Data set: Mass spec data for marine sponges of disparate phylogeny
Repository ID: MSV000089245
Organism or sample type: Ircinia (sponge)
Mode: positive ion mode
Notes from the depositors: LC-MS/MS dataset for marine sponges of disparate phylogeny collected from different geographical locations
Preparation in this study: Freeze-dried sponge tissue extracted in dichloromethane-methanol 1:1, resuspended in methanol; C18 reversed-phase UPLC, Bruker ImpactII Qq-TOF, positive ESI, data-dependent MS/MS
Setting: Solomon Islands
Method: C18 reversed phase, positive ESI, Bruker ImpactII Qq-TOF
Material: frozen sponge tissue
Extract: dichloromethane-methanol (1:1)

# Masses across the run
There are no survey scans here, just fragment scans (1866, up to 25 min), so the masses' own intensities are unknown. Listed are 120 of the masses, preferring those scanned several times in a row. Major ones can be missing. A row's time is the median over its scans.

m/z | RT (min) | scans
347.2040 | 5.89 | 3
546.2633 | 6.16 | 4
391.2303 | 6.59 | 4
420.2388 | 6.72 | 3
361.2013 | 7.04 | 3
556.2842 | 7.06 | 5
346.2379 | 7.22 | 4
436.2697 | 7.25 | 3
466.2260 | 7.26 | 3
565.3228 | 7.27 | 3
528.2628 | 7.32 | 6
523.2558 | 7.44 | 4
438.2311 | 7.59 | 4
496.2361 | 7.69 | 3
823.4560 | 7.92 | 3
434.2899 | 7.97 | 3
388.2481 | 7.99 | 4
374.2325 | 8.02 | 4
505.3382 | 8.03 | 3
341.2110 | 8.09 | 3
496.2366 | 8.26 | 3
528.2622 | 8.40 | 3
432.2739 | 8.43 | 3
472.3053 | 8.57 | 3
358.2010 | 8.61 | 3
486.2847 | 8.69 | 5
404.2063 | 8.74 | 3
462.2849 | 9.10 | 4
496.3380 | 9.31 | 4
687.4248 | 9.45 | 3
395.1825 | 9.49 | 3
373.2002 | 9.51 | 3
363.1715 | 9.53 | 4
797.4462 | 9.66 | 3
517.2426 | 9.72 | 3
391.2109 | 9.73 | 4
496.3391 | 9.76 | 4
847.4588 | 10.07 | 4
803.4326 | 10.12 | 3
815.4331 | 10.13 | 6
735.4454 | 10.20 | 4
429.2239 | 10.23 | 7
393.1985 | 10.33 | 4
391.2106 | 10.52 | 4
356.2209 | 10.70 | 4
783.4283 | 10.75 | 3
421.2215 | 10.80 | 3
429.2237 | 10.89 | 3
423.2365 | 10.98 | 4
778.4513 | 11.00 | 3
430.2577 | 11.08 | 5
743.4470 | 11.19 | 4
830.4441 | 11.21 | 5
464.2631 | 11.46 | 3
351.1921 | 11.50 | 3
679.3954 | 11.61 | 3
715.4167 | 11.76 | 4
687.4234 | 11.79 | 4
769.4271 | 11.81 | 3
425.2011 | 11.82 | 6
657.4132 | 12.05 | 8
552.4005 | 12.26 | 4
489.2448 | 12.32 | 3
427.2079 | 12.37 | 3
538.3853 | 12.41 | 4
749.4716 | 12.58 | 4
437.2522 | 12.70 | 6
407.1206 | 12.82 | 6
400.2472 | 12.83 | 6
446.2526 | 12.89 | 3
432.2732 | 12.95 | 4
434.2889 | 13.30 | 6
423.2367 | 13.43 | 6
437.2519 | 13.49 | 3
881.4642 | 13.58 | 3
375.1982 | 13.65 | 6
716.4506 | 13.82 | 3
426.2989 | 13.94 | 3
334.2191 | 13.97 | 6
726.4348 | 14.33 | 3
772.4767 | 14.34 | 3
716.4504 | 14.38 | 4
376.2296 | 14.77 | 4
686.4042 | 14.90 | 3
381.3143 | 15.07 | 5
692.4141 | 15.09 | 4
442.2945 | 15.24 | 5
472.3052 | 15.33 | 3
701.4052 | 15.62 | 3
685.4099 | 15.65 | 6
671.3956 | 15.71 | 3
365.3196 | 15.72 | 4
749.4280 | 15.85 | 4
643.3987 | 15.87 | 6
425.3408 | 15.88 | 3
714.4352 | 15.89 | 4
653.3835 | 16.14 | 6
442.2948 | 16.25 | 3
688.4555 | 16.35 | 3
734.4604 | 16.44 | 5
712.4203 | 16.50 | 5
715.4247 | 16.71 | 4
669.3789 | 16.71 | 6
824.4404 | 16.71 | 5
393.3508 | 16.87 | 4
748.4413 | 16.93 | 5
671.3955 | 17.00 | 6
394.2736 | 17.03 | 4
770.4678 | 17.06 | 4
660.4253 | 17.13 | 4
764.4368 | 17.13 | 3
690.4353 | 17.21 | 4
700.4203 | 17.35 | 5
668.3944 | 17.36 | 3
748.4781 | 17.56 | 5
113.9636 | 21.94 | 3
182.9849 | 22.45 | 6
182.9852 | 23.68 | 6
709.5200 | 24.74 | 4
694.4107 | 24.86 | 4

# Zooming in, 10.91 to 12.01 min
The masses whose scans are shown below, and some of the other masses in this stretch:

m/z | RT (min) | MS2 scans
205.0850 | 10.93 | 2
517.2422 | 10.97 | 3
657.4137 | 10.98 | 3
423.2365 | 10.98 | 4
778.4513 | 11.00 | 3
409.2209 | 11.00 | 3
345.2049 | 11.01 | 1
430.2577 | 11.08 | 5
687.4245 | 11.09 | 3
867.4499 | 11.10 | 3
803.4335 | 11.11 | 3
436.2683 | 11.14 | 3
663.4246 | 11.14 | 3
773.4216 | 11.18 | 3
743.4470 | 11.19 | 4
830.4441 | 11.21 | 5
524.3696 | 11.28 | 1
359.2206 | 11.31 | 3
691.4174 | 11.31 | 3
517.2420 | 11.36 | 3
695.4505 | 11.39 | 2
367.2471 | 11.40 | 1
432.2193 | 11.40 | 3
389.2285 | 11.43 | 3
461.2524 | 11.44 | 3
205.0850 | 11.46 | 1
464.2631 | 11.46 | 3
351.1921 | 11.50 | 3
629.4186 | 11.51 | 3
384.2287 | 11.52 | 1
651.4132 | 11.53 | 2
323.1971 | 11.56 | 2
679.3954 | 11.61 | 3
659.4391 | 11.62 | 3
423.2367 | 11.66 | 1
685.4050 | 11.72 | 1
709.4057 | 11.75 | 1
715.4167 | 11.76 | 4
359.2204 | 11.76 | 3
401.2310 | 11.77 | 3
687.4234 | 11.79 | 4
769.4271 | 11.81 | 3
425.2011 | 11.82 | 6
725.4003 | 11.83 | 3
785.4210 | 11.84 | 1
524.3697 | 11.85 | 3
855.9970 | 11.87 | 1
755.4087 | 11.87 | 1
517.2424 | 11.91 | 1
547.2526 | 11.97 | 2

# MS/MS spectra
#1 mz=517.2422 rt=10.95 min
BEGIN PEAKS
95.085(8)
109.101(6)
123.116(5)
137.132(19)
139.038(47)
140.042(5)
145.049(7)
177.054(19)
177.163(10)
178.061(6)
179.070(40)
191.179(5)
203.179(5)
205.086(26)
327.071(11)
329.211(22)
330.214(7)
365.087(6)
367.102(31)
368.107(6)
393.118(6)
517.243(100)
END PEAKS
By mass alone: 109.101 C8H13+, 95.085 C7H11+. Tentative formulas, best first: C28H37O9+, score 0.33. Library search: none.

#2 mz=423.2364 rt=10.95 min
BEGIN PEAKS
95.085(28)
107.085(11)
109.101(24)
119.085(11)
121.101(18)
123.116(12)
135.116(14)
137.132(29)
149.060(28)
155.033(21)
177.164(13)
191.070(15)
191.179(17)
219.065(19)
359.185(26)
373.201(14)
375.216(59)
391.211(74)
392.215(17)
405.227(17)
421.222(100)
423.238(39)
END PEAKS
Likely formula C23H34O7 ([M+H]+, ion C23H35O7+). Estimated probability 0.86.
Peak formulas, by exact mass: 95.085 C7H11+; 107.085 C8H11+; 109.101 C8H13+; 119.085 C9H11+; 121.101 C9H13+; 123.116 C9H15+; 135.116 C10H15+; 149.060 C9H9O2+; 155.033 C7H7O4+; 191.070 C11H11O3+; 191.179 C14H23+; 219.065 C12H11O4+; 359.185 C21H27O5+; 373.201 C22H29O5+; 375.216 C22H31O5+; 391.211 C22H31O6+; 405.227 C23H33O6+; 423.238 C23H35O7+ (precursor)

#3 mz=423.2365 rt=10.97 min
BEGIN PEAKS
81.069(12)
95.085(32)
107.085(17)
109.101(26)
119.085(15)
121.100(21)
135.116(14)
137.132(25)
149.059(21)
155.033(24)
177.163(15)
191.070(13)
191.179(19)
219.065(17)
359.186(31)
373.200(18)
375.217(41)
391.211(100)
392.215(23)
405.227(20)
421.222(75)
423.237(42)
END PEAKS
Likely formula C23H34O7 ([M+H]+, ion C23H35O7+). Estimated probability 0.88.
Peak formulas, by exact mass: 81.069 C6H9+; 95.085 C7H11+; 107.085 C8H11+; 109.101 C8H13+; 119.085 C9H11+; 121.100 C9H13+; 135.116 C10H15+; 149.059 C9H9O2+; 155.033 C7H7O4+; 191.070 C11H11O3+; 191.179 C14H23+; 219.065 C12H11O4+; 359.186 C21H27O5+; 373.200 C22H29O5+; 375.217 C22H31O5+; 391.211 C22H31O6+; 405.227 C23H33O6+; 423.237 C23H35O7+ (precursor)

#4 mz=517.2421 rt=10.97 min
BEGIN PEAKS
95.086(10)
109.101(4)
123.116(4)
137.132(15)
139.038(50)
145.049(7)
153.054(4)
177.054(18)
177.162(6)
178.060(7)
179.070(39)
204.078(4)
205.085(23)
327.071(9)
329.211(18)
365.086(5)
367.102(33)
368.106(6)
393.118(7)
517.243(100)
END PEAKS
By mass alone: 123.116 C9H15+, 109.101 C8H13+, 95.086 C7H11+. Tentative formulas, best first: C28H37O9+, score 0.36. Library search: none.

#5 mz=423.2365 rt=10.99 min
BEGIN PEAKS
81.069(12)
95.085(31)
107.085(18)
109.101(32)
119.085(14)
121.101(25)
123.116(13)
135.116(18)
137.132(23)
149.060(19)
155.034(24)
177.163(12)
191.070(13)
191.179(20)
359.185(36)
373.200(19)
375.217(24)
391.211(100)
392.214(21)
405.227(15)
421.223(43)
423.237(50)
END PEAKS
Likely formula C23H34O7 ([M+H]+, ion C23H35O7+). Estimated probability 0.88.
Peak formulas, by exact mass: 81.069 C6H9+; 95.085 C7H11+; 107.085 C8H11+; 109.101 C8H13+; 119.085 C9H11+; 121.101 C9H13+; 123.116 C9H15+; 135.116 C10H15+; 149.060 C9H9O2+; 155.034 C7H7O4+; 191.070 C11H11O3+; 191.179 C14H23+; 359.185 C21H27O5+; 373.200 C22H29O5+; 375.217 C22H31O5+; 391.211 C22H31O6+; 405.227 C23H33O6+; 423.237 C23H35O7+ (precursor)

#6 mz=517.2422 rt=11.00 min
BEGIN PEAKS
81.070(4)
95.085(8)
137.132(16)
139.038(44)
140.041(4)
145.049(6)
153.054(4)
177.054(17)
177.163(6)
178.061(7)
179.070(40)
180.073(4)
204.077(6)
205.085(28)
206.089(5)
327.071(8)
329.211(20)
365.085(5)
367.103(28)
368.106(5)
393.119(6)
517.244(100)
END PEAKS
By mass alone: 95.085 C7H11+, 81.070 C6H9+. Tentative formulas, best first: C28H37O9+, score 0.35. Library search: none.

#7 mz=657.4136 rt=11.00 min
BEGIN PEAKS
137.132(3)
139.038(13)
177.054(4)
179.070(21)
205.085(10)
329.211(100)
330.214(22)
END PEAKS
The ion is C42H57O6+. Estimated probability 0.96.
Peak formulas, by exact mass: 139.038 C7H7O3+; 179.070 C10H11O3+; 205.085 C12H13O3+; 329.211 C21H29O3+

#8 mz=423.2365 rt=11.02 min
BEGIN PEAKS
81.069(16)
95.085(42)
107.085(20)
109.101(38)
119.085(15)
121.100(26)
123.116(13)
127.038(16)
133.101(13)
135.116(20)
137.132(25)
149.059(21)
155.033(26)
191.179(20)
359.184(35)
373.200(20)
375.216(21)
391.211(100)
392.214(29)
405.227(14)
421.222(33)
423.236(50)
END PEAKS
Likely formula C23H34O7 ([M+H]+, ion C23H35O7+). Estimated probability 0.89.
Peak formulas, by exact mass: 81.069 C6H9+; 95.085 C7H11+; 107.085 C8H11+; 109.101 C8H13+; 119.085 C9H11+; 121.100 C9H13+; 123.116 C9H15+; 127.038 C6H7O3+; 133.101 C10H13+; 135.116 C10H15+; 149.059 C9H9O2+; 155.033 C7H7O4+; 191.179 C14H23+; 359.184 C21H27O5+; 373.200 C22H29O5+; 375.216 C22H31O5+; 391.211 C22H31O6+; 405.227 C23H33O6+; 423.236 C23H35O7+ (precursor)

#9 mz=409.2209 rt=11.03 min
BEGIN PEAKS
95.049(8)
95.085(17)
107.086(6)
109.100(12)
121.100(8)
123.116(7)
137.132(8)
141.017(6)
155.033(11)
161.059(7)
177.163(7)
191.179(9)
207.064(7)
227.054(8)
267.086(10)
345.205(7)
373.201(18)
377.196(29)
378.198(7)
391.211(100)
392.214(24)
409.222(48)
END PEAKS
Likely formula C22H32O7 ([M+H]+, ion C22H33O7+). Estimated probability 0.79.
Peak formulas, by exact mass: 95.049 C6H7O+; 95.085 C7H11+; 107.086 C8H11+; 109.100 C8H13+; 121.100 C9H13+; 123.116 C9H15+; 141.017 C6H5O4+; 155.033 C7H7O4+; 161.059 C10H9O2+; 191.179 C14H23+; 207.064 C11H11O4+; 227.054 C10H11O6+; 267.086 C13H15O6+; 345.205 C21H29O4+; 373.201 C22H29O5+; 377.196 C21H29O6+; 391.211 C22H31O6+; 409.222 C22H33O7+ (precursor)

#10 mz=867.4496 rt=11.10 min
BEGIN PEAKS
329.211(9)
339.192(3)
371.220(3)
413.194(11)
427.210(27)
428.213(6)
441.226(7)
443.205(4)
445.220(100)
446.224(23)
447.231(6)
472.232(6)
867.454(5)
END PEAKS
Ion formula probably C46H68NaO14+. Estimated probability 0.51.
Peak formulas, by exact mass: 329.211 C21H29O3+; 867.454 C46H68NaO14+ (precursor)

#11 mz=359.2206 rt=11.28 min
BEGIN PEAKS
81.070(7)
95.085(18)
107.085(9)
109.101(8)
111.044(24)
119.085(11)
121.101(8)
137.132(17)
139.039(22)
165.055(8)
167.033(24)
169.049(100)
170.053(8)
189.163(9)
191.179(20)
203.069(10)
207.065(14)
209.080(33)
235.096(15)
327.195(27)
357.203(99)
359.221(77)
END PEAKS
Likely formula C22H30O4 ([M+H]+, ion C22H31O4+). Estimated probability 0.97.
Peak formulas, by exact mass: 81.070 C6H9+; 95.085 C7H11+; 107.085 C8H11+; 109.101 C8H13+; 111.044 C6H7O2+; 119.085 C9H11+; 121.101 C9H13+; 139.039 C7H7O3+; 165.055 C9H9O3+; 167.033 C8H7O4+; 169.049 C8H9O4+; 189.163 C14H21+; 191.179 C14H23+; 203.069 C12H11O3+; 207.065 C11H11O4+; 209.080 C11H13O4+; 235.096 C13H15O4+; 327.195 C21H27O3+; 359.221 C22H31O4+ (precursor)

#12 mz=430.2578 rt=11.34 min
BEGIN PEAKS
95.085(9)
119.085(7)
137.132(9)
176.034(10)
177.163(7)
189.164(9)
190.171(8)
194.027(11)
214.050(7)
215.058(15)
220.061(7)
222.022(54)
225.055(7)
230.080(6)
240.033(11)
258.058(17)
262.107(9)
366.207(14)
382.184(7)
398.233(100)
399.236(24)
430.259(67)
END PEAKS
Likely formula C25H35NO5 ([M+H]+, ion C25H36NO5+). Estimated probability 0.92.
Peak formulas, by exact mass: 95.085 C7H11+; 119.085 C9H11+; 176.034 C9H6NO3+; 189.164 C14H21+; 214.050 C12H8NO3+; 220.061 C11H10NO4+; 225.055 C14H9O3+; 230.080 C13H12NO3+; 262.107 C14H16NO4+; 366.207 C23H28NO3+; 398.233 C24H32NO4+; 430.259 C25H36NO5+ (precursor)

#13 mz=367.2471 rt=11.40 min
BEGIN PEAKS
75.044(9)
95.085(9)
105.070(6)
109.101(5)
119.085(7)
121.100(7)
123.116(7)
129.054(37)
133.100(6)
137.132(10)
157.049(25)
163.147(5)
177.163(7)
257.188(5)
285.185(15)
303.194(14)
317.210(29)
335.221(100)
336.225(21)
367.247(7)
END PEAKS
Ion formula probably C21H35O5+. Estimated probability 0.86.
Peak formulas, by exact mass: 75.044 C3H7O2+; 95.085 C7H11+; 105.070 C8H9+; 109.101 C8H13+; 119.085 C9H11+; 121.100 C9H13+; 123.116 C9H15+; 129.054 C6H9O3+; 133.100 C10H13+; 157.049 C7H9O4+; 163.147 C12H19+; 257.188 C18H25O+; 285.185 C19H25O2+; 303.194 C19H27O3+; 317.210 C20H29O3+; 335.221 C20H31O4+; 367.247 C21H35O5+ (precursor)

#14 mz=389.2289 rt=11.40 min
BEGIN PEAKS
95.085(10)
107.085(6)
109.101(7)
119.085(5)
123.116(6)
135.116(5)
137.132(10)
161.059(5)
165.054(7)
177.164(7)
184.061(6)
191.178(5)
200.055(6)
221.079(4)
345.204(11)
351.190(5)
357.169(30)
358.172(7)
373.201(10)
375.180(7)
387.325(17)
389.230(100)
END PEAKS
Ion formula probably C21H34NaO5+. This ion alone may not settle the call.

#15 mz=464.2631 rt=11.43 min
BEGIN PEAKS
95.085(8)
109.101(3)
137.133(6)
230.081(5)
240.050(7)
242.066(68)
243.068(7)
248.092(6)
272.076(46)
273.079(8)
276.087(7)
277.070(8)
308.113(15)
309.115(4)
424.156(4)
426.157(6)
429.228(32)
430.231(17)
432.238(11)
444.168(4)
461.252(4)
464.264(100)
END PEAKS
Precursor loses CH4O to 432.238, H2O + NH3 to 429.228. By mass alone: 95.085 C7H11+. Tentative formulas, best first: C25H38NO7+, score 0.43. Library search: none.

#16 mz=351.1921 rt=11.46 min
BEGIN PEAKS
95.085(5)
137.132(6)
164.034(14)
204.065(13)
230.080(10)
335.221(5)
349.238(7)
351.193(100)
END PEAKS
The ion is C21H28NaO3+. This ion alone may not settle the call.

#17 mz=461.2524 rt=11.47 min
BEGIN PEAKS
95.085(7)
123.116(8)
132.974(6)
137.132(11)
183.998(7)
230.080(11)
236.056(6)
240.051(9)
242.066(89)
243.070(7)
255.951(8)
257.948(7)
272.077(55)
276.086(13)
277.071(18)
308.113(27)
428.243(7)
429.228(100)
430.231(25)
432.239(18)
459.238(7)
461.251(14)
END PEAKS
Precursor loses CH4O to 429.228. By mass alone: 123.116 C9H15+, 95.085 C7H11+. No formula scored well. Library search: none.

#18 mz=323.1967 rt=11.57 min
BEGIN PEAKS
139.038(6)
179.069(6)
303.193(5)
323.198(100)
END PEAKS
Ion formula probably C20H28NaO2+. This ion alone may not settle the call.

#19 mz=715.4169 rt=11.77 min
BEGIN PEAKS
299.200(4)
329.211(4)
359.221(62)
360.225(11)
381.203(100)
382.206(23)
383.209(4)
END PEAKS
Ion formula probably C42H60NaO8+. Estimated probability 0.67.
Peak formulas, by exact mass: 329.211 C21H29O3+

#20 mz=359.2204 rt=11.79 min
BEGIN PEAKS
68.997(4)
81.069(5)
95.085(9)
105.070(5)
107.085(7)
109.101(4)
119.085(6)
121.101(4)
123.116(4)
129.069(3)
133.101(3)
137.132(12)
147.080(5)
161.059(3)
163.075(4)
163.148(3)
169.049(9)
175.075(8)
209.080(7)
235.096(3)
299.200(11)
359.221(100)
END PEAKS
Likely formula C22H30O4 ([M+H]+, ion C22H31O4+). Estimated probability 0.86.
Peak formulas, by exact mass: 68.997 C3HO2+; 81.069 C6H9+; 95.085 C7H11+; 105.070 C8H9+; 107.085 C8H11+; 109.101 C8H13+; 119.085 C9H11+; 121.101 C9H13+; 123.116 C9H15+; 129.069 C10H9+; 133.101 C10H13+; 147.080 C10H11O+; 161.059 C10H9O2+; 163.075 C10H11O2+; 163.148 C12H19+; 169.049 C8H9O4+; 175.075 C11H11O2+; 209.080 C11H13O4+; 235.096 C13H15O4+; 299.200 C20H27O2+; 359.221 C22H31O4+ (precursor)

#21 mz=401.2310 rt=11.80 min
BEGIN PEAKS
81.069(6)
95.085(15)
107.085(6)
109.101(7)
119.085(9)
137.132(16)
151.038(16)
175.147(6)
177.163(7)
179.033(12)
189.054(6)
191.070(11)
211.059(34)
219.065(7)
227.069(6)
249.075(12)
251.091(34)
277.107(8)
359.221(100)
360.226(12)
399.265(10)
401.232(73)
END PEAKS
Likely formula C24H32O5 ([M+H]+, ion C24H33O5+). Estimated probability 0.89.
Peak formulas, by exact mass: 81.069 C6H9+; 95.085 C7H11+; 107.085 C8H11+; 109.101 C8H13+; 119.085 C9H11+; 151.038 C8H7O3+; 175.147 C13H19+; 179.033 C9H7O4+; 189.054 C11H9O3+; 191.070 C11H11O3+; 211.059 C10H11O5+; 219.065 C12H11O4+; 227.069 C14H11O3+; 249.075 C13H13O5+; 251.091 C13H15O5+; 277.107 C15H17O5+; 359.221 C22H31O4+; 401.232 C24H33O5+ (precursor)

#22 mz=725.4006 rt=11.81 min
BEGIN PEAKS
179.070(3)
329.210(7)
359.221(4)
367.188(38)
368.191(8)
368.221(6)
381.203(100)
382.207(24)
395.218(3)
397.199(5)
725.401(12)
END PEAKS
Ion formula probably C43H58NaO8+. This ion alone may not settle the call. Estimated probability 0.82.

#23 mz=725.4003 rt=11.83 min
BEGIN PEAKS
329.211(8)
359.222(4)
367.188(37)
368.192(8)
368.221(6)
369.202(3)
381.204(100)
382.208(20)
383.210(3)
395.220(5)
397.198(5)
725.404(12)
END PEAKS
Ion formula probably C43H58NaO8+. This ion alone may not settle the call. Estimated probability 0.78.
Peak formulas, by exact mass: 329.211 C21H29O3+; 725.404 C43H58NaO8+ (precursor)

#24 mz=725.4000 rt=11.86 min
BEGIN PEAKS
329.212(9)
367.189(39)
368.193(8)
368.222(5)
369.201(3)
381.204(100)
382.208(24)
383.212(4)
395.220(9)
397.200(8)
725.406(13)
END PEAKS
Ion formula probably C43H58NaO8+. This ion alone may not settle the call. Estimated probability 0.78.
Peak formulas, by exact mass: 329.212 C21H29O3+; 725.406 C43H58NaO8+ (precursor)

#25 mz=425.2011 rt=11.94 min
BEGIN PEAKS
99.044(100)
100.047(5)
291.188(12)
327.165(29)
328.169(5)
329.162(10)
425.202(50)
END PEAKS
Tentative formulas, best first: C23H29N4O2S+, score 0.10. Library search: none.

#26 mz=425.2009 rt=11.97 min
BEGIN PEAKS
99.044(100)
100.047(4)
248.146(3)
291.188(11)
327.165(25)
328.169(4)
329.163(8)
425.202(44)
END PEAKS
Tentative formulas, best first: C23H29N4O2S+, score 0.17. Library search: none.

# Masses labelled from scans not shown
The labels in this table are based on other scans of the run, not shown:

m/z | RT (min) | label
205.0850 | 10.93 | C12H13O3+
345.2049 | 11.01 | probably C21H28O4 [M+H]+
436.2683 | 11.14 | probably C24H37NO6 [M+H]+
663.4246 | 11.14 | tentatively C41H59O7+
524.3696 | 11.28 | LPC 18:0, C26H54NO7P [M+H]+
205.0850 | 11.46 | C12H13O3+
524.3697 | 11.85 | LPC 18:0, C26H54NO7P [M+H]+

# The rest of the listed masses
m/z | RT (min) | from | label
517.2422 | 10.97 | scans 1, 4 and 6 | unknown
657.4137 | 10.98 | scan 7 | C42H57O6+
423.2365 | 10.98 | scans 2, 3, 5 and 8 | probably C23H34O7 [M+H]+
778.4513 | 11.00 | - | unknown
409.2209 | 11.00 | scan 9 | probably C22H32O7 [M+H]+
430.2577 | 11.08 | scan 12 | probably C25H35NO5 [M+H]+
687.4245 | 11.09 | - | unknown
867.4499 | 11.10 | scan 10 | tentatively C46H68NaO14+
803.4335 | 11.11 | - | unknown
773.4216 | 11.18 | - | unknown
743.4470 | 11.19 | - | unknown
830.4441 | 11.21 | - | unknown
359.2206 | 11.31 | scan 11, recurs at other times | probably C22H30O4 [M+H]+ (perhaps background, or a peak's tail)
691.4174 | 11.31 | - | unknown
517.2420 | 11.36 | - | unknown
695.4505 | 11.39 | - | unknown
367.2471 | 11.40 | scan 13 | tentatively C21H35O5+
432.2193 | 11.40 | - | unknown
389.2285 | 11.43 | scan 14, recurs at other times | tentatively C21H34NaO5+ (perhaps background, or a peak's tail)
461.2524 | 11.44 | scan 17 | unknown
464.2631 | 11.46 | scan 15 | unknown
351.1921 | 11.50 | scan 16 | probably C21H28NaO3+
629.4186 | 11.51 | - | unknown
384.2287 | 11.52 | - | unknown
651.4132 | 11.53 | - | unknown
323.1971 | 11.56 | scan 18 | tentatively C20H28NaO2+
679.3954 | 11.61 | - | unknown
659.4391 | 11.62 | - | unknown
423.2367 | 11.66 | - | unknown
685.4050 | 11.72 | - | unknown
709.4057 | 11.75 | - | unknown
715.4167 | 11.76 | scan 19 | tentatively C42H60NaO8+
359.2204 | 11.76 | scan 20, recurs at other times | probably C22H30O4 [M+H]+ (perhaps background, or a peak's tail)
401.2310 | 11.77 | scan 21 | probably C24H32O5 [M+H]+
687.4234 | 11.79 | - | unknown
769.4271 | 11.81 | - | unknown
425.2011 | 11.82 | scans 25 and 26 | unknown
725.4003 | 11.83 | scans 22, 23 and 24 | tentatively C43H58NaO8+
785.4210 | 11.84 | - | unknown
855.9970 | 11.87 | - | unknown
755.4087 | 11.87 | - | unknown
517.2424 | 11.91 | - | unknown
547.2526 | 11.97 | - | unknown